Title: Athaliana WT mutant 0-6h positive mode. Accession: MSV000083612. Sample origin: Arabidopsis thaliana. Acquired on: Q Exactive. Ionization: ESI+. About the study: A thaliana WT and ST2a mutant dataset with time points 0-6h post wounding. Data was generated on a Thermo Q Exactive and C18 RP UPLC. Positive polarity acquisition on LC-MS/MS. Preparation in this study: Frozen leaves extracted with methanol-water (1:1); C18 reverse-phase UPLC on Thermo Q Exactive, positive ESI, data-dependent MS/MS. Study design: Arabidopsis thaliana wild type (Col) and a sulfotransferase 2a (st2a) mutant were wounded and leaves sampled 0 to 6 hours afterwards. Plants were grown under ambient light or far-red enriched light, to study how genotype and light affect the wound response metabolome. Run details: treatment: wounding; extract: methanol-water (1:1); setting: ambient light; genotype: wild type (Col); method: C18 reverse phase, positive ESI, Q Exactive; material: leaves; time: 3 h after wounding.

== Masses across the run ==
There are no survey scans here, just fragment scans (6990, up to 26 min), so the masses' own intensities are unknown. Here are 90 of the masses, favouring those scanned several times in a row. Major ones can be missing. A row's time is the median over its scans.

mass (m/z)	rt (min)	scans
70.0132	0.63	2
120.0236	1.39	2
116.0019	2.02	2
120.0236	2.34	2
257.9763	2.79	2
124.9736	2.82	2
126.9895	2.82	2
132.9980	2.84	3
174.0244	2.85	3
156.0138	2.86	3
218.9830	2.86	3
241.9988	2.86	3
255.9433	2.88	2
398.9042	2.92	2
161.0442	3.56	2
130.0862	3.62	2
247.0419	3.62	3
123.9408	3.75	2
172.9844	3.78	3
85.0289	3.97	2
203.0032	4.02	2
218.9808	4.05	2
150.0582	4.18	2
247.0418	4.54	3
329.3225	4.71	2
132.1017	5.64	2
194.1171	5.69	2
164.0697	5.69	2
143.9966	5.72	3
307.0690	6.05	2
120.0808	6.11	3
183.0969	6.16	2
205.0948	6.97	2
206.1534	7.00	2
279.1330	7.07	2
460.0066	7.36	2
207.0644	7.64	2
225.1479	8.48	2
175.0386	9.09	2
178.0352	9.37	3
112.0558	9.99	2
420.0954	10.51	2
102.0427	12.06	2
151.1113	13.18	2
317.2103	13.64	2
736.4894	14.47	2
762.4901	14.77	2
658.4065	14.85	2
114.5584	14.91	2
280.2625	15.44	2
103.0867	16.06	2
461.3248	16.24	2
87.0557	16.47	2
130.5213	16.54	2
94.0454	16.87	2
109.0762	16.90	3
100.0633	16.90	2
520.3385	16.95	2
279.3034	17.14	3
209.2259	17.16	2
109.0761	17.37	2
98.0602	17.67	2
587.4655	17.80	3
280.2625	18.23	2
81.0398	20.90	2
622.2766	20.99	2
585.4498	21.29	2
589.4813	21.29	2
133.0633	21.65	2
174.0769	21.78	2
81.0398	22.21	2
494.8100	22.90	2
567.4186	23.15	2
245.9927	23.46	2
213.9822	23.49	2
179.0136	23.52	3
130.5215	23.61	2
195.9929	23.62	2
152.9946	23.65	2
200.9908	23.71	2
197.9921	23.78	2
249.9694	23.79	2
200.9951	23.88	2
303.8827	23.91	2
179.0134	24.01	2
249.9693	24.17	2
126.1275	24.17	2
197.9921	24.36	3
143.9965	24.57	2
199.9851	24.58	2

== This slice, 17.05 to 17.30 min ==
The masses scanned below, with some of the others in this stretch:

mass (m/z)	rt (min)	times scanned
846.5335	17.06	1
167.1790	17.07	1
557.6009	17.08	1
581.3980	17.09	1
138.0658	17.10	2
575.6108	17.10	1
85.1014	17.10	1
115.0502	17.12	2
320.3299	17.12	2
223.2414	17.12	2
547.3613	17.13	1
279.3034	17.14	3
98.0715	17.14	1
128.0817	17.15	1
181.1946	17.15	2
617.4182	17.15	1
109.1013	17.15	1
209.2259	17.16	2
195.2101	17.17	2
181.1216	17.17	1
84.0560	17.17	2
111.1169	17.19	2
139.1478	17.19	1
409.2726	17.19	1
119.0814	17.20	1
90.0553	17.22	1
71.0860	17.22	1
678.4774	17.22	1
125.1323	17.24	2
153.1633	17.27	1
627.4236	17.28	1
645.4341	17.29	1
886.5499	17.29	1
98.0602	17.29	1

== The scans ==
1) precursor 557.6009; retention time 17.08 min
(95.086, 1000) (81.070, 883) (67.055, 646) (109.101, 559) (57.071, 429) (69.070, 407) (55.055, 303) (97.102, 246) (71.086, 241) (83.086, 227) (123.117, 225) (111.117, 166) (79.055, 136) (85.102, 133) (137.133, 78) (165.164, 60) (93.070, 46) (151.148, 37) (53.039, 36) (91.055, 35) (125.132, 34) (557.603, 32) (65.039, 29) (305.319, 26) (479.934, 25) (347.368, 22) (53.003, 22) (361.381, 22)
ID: Ion formula probably C40H77+.
Annotated peaks: 55.055: C4H7+; 57.071: C4H9+; 67.055: C5H7+; 69.070: C5H9+; 71.086: C5H11+; 79.055: C6H7+; 81.070: C6H9+; 83.086: C6H11+; 85.102: C6H13+; 93.070: C7H9+; 95.086: C7H11+; 97.102: C7H13+; 109.101: C8H13+; 111.117: C8H15+; 123.117: C9H15+; 137.133: C10H17+; 165.164: C12H21+; 557.603: C40H77+ precursor

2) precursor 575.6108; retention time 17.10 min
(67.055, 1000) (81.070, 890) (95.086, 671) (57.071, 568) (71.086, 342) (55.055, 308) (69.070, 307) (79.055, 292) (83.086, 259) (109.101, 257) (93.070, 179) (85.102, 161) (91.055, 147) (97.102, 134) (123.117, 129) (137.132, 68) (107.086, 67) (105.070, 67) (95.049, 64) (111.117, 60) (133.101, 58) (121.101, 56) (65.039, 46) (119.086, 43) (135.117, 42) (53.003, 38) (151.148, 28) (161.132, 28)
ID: Ion formula probably C40H79O+.
Annotated peaks: 55.055: C4H7+; 57.071: C4H9+; 65.039: C5H5+; 67.055: C5H7+; 69.070: C5H9+; 71.086: C5H11+; 79.055: C6H7+; 81.070: C6H9+; 83.086: C6H11+; 85.102: C6H13+; 93.070: C7H9+; 95.086: C7H11+; 97.102: C7H13+; 107.086: C8H11+; 109.101: C8H13+; 111.117: C8H15+; 121.101: C9H13+; 123.117: C9H15+; 135.117: C10H15+; 137.132: C10H17+

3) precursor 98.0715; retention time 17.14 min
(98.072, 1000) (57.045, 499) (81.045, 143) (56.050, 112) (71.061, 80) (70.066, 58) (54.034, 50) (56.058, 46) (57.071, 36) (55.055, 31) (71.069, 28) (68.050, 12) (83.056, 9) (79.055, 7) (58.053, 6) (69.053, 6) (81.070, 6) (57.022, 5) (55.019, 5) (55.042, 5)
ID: Ion formula probably C4H8N3+.
Annotated peaks: 54.034: C3H4N+; 56.050: C3H6N+; 57.045: C2H5N2+; 71.061: C3H7N2+; 81.045: C4H5N2+; 98.072: C4H8N3+ precursor

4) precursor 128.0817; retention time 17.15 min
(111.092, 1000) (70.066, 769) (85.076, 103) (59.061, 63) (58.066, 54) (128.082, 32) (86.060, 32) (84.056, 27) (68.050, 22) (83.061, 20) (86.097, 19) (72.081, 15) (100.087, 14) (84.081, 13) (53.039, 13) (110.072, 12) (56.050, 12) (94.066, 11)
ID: Ion formula probably C5H10N3O+.

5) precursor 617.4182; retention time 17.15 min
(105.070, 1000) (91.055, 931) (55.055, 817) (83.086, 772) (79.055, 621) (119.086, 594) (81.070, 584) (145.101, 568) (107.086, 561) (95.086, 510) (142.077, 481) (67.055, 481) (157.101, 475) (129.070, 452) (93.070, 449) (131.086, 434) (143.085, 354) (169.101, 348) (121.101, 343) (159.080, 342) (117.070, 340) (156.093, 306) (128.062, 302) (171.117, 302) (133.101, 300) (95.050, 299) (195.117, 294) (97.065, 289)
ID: Ion formula probably C40H57O5+.
Annotated peaks: 55.055: C4H7+; 67.055: C5H7+; 79.055: C6H7+; 81.070: C6H9+; 83.086: C6H11+; 91.055: C7H7+; 93.070: C7H9+; 95.050: C6H7O+; 95.086: C7H11+; 97.065: C6H9O+; 105.070: C8H9+; 107.086: C8H11+; 117.070: C9H9+; 119.086: C9H11+; 121.101: C9H13+; 128.062: C10H8+•; 129.070: C10H9+; 131.086: C10H11+; 133.101: C10H13+; 142.077: C11H10+•; 143.085: C11H11+; 145.101: C11H13+; 156.093: C12H12+•; 157.101: C12H13+; 159.080: C11H11O+; 169.101: C13H13+; 171.117: C13H15+; 195.117: C15H15+

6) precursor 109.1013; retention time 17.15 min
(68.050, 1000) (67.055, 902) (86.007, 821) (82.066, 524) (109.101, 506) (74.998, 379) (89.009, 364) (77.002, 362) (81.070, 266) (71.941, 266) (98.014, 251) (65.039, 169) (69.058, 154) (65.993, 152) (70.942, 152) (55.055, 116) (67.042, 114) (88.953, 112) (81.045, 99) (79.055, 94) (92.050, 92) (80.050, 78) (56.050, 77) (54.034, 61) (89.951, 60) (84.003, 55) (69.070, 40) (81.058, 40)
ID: Composition C8H13+; not identified further. May be an in-source fragment.

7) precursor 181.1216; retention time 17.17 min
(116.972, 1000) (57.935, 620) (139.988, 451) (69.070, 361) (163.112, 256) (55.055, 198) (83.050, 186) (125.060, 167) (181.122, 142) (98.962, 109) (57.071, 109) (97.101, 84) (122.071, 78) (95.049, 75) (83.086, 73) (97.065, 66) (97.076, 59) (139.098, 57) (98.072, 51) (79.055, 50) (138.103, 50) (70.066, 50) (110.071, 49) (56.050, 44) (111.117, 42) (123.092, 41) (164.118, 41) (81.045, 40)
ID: Ion formula probably C11H17O2+. Some main peaks are unassigned, so the spectrum may be mixed.

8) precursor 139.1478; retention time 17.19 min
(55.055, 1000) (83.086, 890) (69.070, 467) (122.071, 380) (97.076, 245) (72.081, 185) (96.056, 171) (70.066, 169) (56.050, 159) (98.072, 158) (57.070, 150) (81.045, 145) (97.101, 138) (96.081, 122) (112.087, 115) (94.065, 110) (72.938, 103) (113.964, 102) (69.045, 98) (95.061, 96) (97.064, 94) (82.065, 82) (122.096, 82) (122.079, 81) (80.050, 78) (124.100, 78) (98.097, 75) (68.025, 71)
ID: Precursor loses C3H6 to 97.101, C4H8 to 83.086. By mass alone: 97.101 C7H13+, 83.086 C6H11+, 69.070 C5H9+, 57.070 C4H9+, 55.055 C4H7+.

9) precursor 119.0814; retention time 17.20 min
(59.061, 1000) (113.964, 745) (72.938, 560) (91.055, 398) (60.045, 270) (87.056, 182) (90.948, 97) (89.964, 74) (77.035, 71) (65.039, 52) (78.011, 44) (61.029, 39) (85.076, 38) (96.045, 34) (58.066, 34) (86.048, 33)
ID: Ion formula probably C4H11N2O2+. This scan alone may not settle the call.

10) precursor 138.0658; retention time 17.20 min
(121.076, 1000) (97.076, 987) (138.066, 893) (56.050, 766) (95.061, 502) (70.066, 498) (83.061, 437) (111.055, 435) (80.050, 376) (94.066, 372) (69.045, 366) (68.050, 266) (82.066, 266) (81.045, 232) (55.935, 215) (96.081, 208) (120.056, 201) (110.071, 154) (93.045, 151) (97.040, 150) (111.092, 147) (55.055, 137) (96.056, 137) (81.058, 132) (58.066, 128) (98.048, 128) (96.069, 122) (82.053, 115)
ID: Composition C6H8N3O+; not identified further.
Annotated peaks: 55.055: C4H7+; 56.050: C3H6N+; 68.050: C4H6N+; 69.045: C3H5N2+; 70.066: C4H8N+; 80.050: C5H6N+; 81.045: C4H5N2+; 82.066: C5H8N+; 83.061: C4H7N2+; 93.045: C5H5N2+; 95.061: C5H7N2+; 96.056: C4H6N3+; 97.040: C4H5N2O+; 110.071: C5H8N3+; 111.055: C5H7N2O+; 120.056: C6H6N3+; 138.066: C6H8N3O+ precursor

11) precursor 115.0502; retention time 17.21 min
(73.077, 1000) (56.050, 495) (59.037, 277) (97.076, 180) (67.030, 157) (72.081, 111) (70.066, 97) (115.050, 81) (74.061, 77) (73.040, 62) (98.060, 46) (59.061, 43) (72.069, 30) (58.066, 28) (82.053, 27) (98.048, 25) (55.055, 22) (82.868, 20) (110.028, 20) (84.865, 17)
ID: Ion formula probably C4H7N2O2+. This spectrum alone may not be enough to confirm it. Some main peaks are unassigned, so the spectrum may be mixed.

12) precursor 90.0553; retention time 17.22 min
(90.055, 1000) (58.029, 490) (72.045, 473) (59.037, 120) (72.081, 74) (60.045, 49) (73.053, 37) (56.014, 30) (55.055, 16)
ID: Precursor loses H2O to 72.045, CH2O to 60.045, CH4O to 58.029. By mass alone: 72.045 C3H6NO+, 60.045 C2H6NO+, 58.029 C2H4NO+.

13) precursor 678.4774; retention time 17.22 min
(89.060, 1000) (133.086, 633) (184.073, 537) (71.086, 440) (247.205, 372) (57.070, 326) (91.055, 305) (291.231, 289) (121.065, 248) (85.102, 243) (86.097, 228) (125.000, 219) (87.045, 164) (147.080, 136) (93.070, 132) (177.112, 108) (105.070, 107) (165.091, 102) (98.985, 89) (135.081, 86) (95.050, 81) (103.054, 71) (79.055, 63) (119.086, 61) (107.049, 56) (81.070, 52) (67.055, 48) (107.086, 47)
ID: By mass alone: 135.081 C9H11O+, 121.065 C8H9O+, 119.086 C9H11+, 107.049 C7H7O+, 105.070 C8H9+, 103.054 C8H7+, 95.050 C6H7O+, 93.070 C7H9+, 91.055 C7H7+, 89.060 C4H9O2+, 87.045 C4H7O2+, 86.097 C5H12N+, 85.102 C6H13+, 81.070 C6H9+, 79.055 C6H7+, 71.086 C5H11+, 57.070 C4H9+.

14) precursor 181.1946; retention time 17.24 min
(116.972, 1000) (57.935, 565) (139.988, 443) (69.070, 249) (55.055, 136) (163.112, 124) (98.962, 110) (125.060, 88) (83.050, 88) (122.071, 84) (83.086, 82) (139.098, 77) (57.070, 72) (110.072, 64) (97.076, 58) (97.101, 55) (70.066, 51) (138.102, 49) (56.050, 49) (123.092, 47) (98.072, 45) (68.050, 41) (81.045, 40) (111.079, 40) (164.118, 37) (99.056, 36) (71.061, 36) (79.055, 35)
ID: By mass alone: 97.101 C7H13+, 83.086 C6H11+, 69.070 C5H9+, 57.070 C4H9+, 55.055 C4H7+.

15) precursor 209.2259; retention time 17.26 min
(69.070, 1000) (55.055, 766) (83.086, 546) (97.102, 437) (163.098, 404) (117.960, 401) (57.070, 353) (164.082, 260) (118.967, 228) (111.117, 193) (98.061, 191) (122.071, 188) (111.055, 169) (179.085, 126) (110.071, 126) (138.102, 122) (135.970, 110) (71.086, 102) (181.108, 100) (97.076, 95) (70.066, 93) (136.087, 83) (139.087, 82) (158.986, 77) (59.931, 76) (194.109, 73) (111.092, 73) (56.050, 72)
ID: Composition C15H29+; not identified further.
Annotated peaks: 55.055: C4H7+; 57.070: C4H9+; 69.070: C5H9+; 71.086: C5H11+; 83.086: C6H11+; 97.102: C7H13+; 111.117: C8H15+

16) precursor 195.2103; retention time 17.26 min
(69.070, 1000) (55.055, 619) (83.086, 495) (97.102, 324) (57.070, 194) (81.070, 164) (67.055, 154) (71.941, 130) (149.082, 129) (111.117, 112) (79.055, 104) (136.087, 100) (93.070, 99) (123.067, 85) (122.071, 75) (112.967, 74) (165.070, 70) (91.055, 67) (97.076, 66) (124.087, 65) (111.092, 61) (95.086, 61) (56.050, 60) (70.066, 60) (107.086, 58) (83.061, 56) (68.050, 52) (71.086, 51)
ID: Composition C14H27+; not identified further.
Annotated peaks: 55.055: C4H7+; 57.070: C4H9+; 67.055: C5H7+; 69.070: C5H9+; 71.086: C5H11+; 81.070: C6H9+; 83.086: C6H11+; 95.086: C7H11+; 97.102: C7H13+; 111.117: C8H15+

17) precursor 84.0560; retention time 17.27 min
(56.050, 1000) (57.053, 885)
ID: Ion C3H6N3+, likely [M+H]+ of C3H5N3; structure open.

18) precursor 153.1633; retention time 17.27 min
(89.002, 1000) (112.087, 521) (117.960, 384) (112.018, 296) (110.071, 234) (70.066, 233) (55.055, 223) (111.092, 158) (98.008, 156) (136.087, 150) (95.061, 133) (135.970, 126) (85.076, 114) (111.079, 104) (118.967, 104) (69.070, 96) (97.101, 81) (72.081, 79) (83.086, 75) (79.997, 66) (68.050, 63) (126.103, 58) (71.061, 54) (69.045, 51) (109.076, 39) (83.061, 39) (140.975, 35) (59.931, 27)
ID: By mass alone: 97.101 C7H13+, 83.086 C6H11+, 69.070 C5H9+, 55.055 C4H7+.

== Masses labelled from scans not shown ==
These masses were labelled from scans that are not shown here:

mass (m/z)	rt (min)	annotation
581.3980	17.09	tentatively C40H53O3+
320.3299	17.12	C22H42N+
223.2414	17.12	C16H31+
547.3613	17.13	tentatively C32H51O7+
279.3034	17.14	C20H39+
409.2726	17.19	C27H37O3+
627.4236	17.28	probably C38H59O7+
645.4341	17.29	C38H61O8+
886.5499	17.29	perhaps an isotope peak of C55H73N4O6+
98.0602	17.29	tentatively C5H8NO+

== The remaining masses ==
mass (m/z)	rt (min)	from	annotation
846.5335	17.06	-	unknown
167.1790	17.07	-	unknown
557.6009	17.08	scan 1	tentatively C40H77+
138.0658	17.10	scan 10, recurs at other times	C6H8N3O+ (perhaps background, or a peak's tail)
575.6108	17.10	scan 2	tentatively C40H79O+
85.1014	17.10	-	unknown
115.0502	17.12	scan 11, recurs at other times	tentatively C4H7N2O2+ (the spectrum may be mixed) (perhaps background, or a peak's tail)
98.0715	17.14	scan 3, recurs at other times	tentatively C4H8N3+ (perhaps background, or a peak's tail)
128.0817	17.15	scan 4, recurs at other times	tentatively C5H10N3O+ (perhaps background, or a peak's tail)
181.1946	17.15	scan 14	unknown
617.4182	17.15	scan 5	tentatively C40H57O5+
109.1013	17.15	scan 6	probably C8H13+
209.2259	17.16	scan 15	C15H29+
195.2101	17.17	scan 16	C14H27+
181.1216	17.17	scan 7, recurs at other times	tentatively C11H17O2+ (the spectrum may be mixed) (perhaps background, or a peak's tail)
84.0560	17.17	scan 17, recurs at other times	probably C3H5N3 [M+H]+ (perhaps background, or a peak's tail)
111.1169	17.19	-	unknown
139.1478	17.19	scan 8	unknown
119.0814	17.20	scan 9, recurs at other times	tentatively C4H11N2O2+ (perhaps background, or a peak's tail)
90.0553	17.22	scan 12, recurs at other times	unknown (perhaps background, or a peak's tail)
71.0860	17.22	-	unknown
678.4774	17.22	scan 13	unknown
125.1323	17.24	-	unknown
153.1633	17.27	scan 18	unknown